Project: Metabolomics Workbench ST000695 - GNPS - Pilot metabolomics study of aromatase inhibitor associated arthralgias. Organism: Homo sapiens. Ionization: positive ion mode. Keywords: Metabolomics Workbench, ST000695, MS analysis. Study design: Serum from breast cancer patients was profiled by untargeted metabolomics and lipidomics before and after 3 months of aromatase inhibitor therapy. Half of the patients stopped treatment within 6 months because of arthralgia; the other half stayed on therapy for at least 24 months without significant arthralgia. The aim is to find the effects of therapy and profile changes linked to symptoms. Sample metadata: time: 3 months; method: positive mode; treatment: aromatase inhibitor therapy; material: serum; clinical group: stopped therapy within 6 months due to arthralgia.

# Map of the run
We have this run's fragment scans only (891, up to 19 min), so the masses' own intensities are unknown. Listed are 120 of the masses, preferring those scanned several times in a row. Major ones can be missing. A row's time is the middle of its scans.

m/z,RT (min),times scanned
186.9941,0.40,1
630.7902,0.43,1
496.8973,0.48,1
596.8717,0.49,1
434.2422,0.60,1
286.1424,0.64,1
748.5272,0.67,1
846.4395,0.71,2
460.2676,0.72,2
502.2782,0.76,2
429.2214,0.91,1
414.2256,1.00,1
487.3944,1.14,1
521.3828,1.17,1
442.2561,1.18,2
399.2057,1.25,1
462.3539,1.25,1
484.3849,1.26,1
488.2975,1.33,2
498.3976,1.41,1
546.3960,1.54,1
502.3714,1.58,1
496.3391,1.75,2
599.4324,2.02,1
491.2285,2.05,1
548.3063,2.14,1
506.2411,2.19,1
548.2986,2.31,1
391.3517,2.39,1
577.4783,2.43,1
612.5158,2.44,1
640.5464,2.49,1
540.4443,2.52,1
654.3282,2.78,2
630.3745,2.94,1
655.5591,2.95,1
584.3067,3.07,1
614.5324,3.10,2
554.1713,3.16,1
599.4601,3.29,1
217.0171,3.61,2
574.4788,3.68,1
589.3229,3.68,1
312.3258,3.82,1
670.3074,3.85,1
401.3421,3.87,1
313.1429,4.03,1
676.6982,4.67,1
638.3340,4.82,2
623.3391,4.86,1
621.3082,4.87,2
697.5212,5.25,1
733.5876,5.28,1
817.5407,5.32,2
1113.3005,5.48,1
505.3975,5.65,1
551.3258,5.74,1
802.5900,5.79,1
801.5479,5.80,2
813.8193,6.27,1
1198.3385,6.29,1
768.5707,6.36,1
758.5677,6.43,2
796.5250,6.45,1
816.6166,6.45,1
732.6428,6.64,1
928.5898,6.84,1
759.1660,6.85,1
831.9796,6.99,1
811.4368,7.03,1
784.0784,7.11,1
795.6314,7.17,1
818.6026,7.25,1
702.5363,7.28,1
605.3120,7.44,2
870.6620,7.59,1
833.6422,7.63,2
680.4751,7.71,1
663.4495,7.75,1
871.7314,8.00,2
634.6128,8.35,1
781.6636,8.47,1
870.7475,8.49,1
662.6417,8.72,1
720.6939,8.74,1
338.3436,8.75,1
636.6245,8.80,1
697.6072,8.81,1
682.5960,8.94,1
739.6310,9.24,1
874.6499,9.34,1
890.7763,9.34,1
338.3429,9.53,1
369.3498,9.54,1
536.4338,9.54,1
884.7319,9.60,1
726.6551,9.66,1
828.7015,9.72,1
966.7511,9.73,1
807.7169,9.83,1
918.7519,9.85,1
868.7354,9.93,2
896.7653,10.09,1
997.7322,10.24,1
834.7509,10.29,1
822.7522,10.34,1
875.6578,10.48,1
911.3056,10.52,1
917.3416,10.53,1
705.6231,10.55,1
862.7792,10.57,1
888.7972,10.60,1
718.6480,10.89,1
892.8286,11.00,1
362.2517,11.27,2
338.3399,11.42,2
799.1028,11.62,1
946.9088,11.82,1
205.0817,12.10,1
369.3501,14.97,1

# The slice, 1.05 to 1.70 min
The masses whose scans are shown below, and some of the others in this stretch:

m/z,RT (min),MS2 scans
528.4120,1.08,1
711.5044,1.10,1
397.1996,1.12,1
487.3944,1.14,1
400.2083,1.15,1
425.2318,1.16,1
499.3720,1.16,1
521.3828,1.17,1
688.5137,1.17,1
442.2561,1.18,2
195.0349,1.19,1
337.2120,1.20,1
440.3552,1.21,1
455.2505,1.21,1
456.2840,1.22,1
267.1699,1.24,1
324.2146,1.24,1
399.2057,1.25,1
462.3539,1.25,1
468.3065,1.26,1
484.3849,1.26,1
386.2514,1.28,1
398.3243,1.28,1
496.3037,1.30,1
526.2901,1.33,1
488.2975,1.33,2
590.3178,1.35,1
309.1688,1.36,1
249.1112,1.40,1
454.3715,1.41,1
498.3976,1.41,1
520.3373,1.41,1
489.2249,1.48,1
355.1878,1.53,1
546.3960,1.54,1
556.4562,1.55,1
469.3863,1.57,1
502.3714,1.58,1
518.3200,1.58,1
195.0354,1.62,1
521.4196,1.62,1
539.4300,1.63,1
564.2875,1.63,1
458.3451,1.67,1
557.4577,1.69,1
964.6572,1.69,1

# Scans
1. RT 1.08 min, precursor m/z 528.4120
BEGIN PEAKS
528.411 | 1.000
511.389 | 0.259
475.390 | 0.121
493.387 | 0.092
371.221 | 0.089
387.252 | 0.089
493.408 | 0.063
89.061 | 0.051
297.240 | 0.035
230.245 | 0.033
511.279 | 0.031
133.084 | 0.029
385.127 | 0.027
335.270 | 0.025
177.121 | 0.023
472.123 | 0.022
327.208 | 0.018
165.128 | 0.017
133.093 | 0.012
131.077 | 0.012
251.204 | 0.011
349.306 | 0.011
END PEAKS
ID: Ion formula probably C26H58NO9+. This scan alone may not settle the call.

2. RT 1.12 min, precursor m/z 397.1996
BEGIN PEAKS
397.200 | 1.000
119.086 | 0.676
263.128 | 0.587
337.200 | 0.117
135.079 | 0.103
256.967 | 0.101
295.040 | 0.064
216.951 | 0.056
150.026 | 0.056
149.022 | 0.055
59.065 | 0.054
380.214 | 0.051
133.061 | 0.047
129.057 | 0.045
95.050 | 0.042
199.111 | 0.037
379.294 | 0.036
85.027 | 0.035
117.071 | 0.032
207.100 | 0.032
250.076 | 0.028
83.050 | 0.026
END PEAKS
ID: Ion C24H29O5+, likely [M+H]+ of C24H28O5; structure open. This scan alone may not settle the call.
Annotated peaks:
95.050 = C6H7O+
117.071 = C9H9+
119.086 = C9H11+
199.111 = C14H15O+
263.128 = C15H19O4+
397.200 = precursor

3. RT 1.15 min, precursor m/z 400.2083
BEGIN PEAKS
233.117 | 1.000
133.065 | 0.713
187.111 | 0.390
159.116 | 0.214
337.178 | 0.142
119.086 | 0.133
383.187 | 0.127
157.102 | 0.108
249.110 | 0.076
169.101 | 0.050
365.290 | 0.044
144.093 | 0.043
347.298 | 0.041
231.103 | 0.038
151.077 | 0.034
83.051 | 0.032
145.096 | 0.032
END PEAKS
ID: Ion C23H30NO5+, likely [M+NH4]+ of C23H26O5; structure open.
Annotated peaks:
119.086 = C9H11+
133.065 = C9H9O+
157.102 = C12H13+
159.116 = C12H15+
169.101 = C13H13+
187.111 = C13H15O+
233.117 = C14H17O3+
383.187 = C23H27O5+ (NH3 lost)

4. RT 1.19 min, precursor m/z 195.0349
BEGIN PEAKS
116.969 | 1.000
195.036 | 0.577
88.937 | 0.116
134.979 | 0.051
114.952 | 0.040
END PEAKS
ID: Reads as inorganic or metal-containing ion.

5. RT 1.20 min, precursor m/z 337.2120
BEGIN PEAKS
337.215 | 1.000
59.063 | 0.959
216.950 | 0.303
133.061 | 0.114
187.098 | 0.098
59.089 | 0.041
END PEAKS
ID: Ion formula probably C18H34KO3+. This ion alone may not settle the call. Some main peaks are unassigned, so the spectrum may be mixed.

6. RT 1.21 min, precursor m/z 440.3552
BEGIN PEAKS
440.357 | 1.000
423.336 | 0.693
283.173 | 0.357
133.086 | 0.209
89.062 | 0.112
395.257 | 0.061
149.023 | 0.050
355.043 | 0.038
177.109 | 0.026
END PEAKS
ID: Ion formula C22H50NO7+; adduct and structure open. This scan alone may not settle the call.

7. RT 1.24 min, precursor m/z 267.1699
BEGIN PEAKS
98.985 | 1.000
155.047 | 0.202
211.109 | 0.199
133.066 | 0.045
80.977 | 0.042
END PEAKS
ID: [M+H]+ of C12H27O4P: Tributyl phosphate, CCCCOP(=O)(OCCCC)OCCCC. Likely class: Organic phosphoric acids and derivatives.
Annotated peaks:
98.985 = H4O4P+
155.047 = C4H12O4P+
211.109 = C8H20O4P+ (C4H8 lost)
Candidates for C12H27O4P [M+H]+, with the chance of each:
Tributyl phosphate, CCCCOP(=O)(OCCCC)OCCCC 92%
something else 8%

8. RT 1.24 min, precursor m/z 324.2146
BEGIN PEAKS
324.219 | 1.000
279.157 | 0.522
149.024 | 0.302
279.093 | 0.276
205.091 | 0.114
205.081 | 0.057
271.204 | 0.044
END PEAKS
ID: Ion formula C18H30NO4+; adduct and structure open. This scan alone may not settle the call.

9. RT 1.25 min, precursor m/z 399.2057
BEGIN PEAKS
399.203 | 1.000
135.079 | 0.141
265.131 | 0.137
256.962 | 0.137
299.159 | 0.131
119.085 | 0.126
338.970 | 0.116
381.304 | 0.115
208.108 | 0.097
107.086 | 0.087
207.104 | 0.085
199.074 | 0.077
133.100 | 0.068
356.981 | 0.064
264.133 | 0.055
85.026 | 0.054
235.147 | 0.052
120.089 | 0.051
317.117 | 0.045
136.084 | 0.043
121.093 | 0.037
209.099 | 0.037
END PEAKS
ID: Low-mass fragments fit 119.085 C9H11+, 107.086 C8H11+.

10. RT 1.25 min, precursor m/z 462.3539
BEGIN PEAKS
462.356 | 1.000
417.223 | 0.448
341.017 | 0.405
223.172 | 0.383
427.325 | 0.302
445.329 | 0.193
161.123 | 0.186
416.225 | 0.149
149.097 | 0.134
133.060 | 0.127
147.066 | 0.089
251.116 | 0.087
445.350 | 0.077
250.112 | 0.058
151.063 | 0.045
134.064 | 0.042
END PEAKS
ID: Ion formula probably C28H48NO4+. This scan alone may not settle the call. Some main peaks are unassigned, so the spectrum may be mixed.

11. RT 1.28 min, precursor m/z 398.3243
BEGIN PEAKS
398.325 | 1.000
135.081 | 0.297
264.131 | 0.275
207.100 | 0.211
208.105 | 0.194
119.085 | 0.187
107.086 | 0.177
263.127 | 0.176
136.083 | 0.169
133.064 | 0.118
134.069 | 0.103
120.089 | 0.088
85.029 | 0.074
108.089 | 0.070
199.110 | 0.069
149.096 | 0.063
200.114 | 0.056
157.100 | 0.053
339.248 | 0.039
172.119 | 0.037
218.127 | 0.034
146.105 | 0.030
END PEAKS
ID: Ion formula probably C23H44NO4+.

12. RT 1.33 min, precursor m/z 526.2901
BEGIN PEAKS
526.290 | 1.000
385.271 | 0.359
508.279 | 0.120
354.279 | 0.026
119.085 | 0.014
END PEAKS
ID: [M+H]+ of LPE 22:6, C27H44NO7P (rule-based lipid annotation).

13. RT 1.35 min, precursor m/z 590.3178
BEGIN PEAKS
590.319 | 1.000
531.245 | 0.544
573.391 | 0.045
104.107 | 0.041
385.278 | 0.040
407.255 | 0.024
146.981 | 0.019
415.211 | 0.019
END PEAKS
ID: Ion formula probably C30H50NNaO7P+.

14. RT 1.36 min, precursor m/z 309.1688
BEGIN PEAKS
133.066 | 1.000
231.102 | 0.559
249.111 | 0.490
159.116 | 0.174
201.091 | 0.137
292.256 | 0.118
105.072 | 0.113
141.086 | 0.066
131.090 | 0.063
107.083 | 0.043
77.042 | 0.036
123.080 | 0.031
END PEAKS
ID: Ion C17H25O5+, likely [M+H]+ of C17H24O5; structure open.
Annotated peaks:
133.066 = C9H9O+
159.116 = C12H15+
231.102 = C14H15O3+
249.111 = C14H17O4+ (C3H8O lost)

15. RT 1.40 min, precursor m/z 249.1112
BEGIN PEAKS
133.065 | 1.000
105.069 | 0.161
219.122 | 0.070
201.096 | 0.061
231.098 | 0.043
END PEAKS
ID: Ion formula C14H17O4+; adduct and structure open.
Annotated peaks:
105.069 = C8H9+
133.065 = C9H9O+

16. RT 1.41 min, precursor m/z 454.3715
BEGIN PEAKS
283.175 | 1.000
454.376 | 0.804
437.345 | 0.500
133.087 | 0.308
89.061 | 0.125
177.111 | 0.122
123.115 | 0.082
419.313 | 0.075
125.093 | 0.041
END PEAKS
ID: Tentatively CCCCCCCCCCCOCCOCCOCCOCCOCCOCCO or a related isomer (C23H48O7, [M+NH4]+).
Annotated peaks:
133.087 = C6H13O3+
177.111 = C8H17O4+
283.175 = C12H27O7+
454.376 = precursor
Candidates for C23H48O7 [M+NH4]+, with the chance of each:
CCCCCCCCCCCOCCOCCOCCOCCOCCOCCO 39%
CCCCCCCCCC(C)OCCOCCOCCOCCOCCOCCO (in silico) 3%
something else 58%

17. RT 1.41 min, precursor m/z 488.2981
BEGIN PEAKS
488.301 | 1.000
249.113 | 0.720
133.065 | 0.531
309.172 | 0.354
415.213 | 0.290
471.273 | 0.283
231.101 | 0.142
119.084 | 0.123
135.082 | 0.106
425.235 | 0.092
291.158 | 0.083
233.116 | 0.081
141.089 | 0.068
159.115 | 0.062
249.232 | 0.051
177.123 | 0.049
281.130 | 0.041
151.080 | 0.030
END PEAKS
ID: Ion formula probably C28H42NO6+.
Annotated peaks:
133.065 = C9H9O+
135.082 = C9H11O+
231.101 = C14H15O3+
249.113 = C14H17O4+
291.158 = C17H23O4+
309.172 = C17H25O5+
415.213 = C24H31O6+ (C4H11N lost)
425.235 = C26H33O5+
471.273 = C28H39O6+ (NH3 lost)
488.301 = precursor

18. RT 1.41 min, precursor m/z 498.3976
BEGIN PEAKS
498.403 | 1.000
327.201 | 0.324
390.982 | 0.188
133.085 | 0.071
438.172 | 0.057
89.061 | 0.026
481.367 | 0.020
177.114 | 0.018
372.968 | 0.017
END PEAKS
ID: Ion C25H56NO8+, likely [M+NH4]+ of C25H52O8; structure open. Likely class: Organooxygen compounds. This scan alone may not settle the call.
Annotated peaks:
327.201 = C14H31O8+
498.403 = precursor

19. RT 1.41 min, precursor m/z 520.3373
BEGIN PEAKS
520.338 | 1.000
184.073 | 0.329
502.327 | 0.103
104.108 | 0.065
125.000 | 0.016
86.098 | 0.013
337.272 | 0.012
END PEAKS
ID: LPC 18:2, C26H50NO7P, [M+H]+; lysophosphatidylcholine by its class-specific fragments. Double-bond position and branching are not determined.
Annotated peaks:
86.098 = C5H12N+
104.108 = C5H14NO+
125.000 = C2H6O4P+
184.073 = C5H15NO4P+
502.327 = C26H49NO6P+ (H2O lost)
520.338 = precursor

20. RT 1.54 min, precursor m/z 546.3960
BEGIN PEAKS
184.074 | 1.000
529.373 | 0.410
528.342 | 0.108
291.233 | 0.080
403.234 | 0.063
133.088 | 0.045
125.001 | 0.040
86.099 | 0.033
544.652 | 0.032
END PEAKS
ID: Losses from the precursor: NH3 to 529.373.

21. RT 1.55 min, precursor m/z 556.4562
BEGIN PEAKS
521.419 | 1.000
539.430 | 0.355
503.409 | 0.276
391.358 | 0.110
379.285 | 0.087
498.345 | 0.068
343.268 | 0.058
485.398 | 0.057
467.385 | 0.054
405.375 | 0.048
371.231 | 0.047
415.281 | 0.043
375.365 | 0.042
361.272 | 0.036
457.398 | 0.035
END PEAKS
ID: Ion formula probably C32H62NO6+.
Annotated peaks:
375.365 = C26H47O+
391.358 = C26H47O2+
405.375 = C27H49O2+
485.398 = C32H53O3+
503.409 = C32H55O4+ (2 H2O + NH3 lost)
521.419 = C32H57O5+ (H2O + NH3 lost)
539.430 = C32H59O6+ (NH3 lost)
Candidates for C32H58O6 [M+NH4]+, with the chance of each:
13,20-dioxodotriacontanedioic acid, O=C(O)CCCCCCCCCCCC(=O)CCCCCCC(=O)CCCCCCCCCCCC(=O)O 34%
something else 66%

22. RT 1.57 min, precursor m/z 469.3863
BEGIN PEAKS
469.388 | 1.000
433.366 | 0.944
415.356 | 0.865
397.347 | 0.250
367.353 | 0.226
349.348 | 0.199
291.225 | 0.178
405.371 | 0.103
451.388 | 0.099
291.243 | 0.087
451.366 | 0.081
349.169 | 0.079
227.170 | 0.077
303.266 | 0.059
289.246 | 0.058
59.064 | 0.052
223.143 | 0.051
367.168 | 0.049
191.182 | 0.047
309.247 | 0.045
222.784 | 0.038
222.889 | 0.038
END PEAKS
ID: Losses from the precursor: 3 H2O to 415.356. Ranked ion formulas (unconfirmed): C28H53O5+ 0.58. Top candidate: [M+H]+ of C28H52O5. If C28H53O5+: peaks explained: 433.366 C28H49O3+, 415.356 C28H47O2+, 405.371 C27H49O2+, 397.347 C28H45O+, 349.348 C24H45O+.

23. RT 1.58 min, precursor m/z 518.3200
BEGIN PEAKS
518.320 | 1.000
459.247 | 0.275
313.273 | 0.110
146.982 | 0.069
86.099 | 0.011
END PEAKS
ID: Tentatively the lipid LPC 16:0 (C24H50NO7P, [M+Na]+).
Annotated peaks:
146.982 = C2H5NaO4P+
313.273 = C19H37O3+
459.247 = C21H41NaO7P+ (C3H9N lost)
518.320 = precursor

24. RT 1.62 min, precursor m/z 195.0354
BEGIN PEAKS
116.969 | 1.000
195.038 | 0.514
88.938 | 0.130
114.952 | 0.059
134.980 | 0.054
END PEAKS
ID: Reads as inorganic or metal-containing ion.

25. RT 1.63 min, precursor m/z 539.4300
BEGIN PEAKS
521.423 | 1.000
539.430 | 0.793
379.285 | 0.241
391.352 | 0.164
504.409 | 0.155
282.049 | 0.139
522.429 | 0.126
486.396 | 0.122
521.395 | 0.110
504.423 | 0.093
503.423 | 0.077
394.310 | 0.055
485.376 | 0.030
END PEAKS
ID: Ion formula probably C32H59O6+. This scan alone may not settle the call.
Annotated peaks:
379.285 = C23H39O4+
521.423 = C32H57O5+ (H2O lost)
539.430 = precursor

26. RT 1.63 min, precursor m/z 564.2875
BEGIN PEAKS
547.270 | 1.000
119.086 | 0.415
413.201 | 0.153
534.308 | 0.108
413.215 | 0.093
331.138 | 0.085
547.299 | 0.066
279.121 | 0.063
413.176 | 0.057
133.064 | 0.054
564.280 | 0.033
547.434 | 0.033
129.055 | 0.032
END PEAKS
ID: Ion formula probably C33H42NO7+.
Annotated peaks:
119.086 = C9H11+
413.201 = C27H27NO3+•
547.270 = C33H39O7+ (NH3 lost)

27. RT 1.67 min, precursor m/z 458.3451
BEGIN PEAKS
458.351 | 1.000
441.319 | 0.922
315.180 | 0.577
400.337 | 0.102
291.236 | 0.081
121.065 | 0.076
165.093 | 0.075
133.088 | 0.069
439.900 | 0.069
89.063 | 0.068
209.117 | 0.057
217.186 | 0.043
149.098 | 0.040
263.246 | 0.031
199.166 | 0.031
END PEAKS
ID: Ion C25H48NO6+, likely [M+NH4]+ of C25H44O6; structure open. Likely class: Benzene and substituted derivatives.
Annotated peaks:
121.065 = C8H9O+
209.117 = C12H17O3+
315.180 = C16H27O6+
441.319 = C25H45O6+ (NH3 lost)
458.351 = precursor
Candidates for C25H44O6 [M+NH4]+, with the chance of each:
CCCCCCC(C)(C)c1ccc(OCCOCCOCCOCCOCCO)cc1 50%
CCCCCCCCCc1ccc(OCCOCCOCCOCCOCCO)cc1 6%
CCC(C)CCC(CC)c1ccc(OCCOCCOCCOCCOCCO)cc1 4%
CCCCCC(C)(CC)c1ccc(OCCOCCOCCOCCOCCO)cc1 4%
something else 36%

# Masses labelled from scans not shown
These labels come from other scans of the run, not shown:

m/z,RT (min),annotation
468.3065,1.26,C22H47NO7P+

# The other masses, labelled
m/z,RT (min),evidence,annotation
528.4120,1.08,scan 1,tentatively C26H58NO9+
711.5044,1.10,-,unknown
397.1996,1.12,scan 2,probably C24H28O5 [M+H]+
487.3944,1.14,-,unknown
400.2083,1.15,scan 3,probably C23H26O5 [M+NH4]+
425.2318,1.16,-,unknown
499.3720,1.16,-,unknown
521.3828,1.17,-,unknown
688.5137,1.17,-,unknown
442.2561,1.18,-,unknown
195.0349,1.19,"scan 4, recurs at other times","probably an inorganic or metal-containing ion (perhaps background, or a peak's tail)"
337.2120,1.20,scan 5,tentatively C18H34KO3+ (the spectrum may be mixed)
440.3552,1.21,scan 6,probably C22H50NO7+
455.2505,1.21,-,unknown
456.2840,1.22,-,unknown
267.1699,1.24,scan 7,"Tributyl phosphate, C12H27O4P [M+H]+, usually a lab contaminant"
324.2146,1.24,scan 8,probably C18H30NO4+
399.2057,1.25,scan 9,unknown
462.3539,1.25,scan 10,tentatively C28H48NO4+ (the spectrum may be mixed)
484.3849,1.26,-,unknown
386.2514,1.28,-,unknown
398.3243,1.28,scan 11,tentatively C23H44NO4+
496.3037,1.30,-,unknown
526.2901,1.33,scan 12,"LPE 22:6, C27H44NO7P [M+H]+"
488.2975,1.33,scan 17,tentatively C28H42NO6+
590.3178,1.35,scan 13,tentatively C30H50NNaO7P+
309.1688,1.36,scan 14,probably C17H24O5 [M+H]+
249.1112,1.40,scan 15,C14H17O4+
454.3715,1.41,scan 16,"tentatively CCCCCCCCCCCOCCOCCOCCOCCOCCOCCO or an isomer, C23H48O7 [M+NH4]+, usually a lab contaminant"
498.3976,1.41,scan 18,probably C25H52O8 [M+NH4]+
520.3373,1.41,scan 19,"LPC 18:2, C26H50NO7P [M+H]+"
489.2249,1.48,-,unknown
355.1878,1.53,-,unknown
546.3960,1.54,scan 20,unknown
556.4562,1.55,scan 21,tentatively C32H62NO6+
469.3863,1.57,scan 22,unknown
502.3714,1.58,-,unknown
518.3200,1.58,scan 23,"tentatively LPC 16:0, C24H50NO7P [M+Na]+"
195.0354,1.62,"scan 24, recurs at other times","probably an inorganic or metal-containing ion (perhaps background, or a peak's tail)"
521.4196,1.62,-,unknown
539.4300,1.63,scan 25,tentatively C32H59O6+
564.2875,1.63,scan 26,tentatively C33H42NO7+
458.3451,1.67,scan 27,probably C25H44O6 [M+NH4]+
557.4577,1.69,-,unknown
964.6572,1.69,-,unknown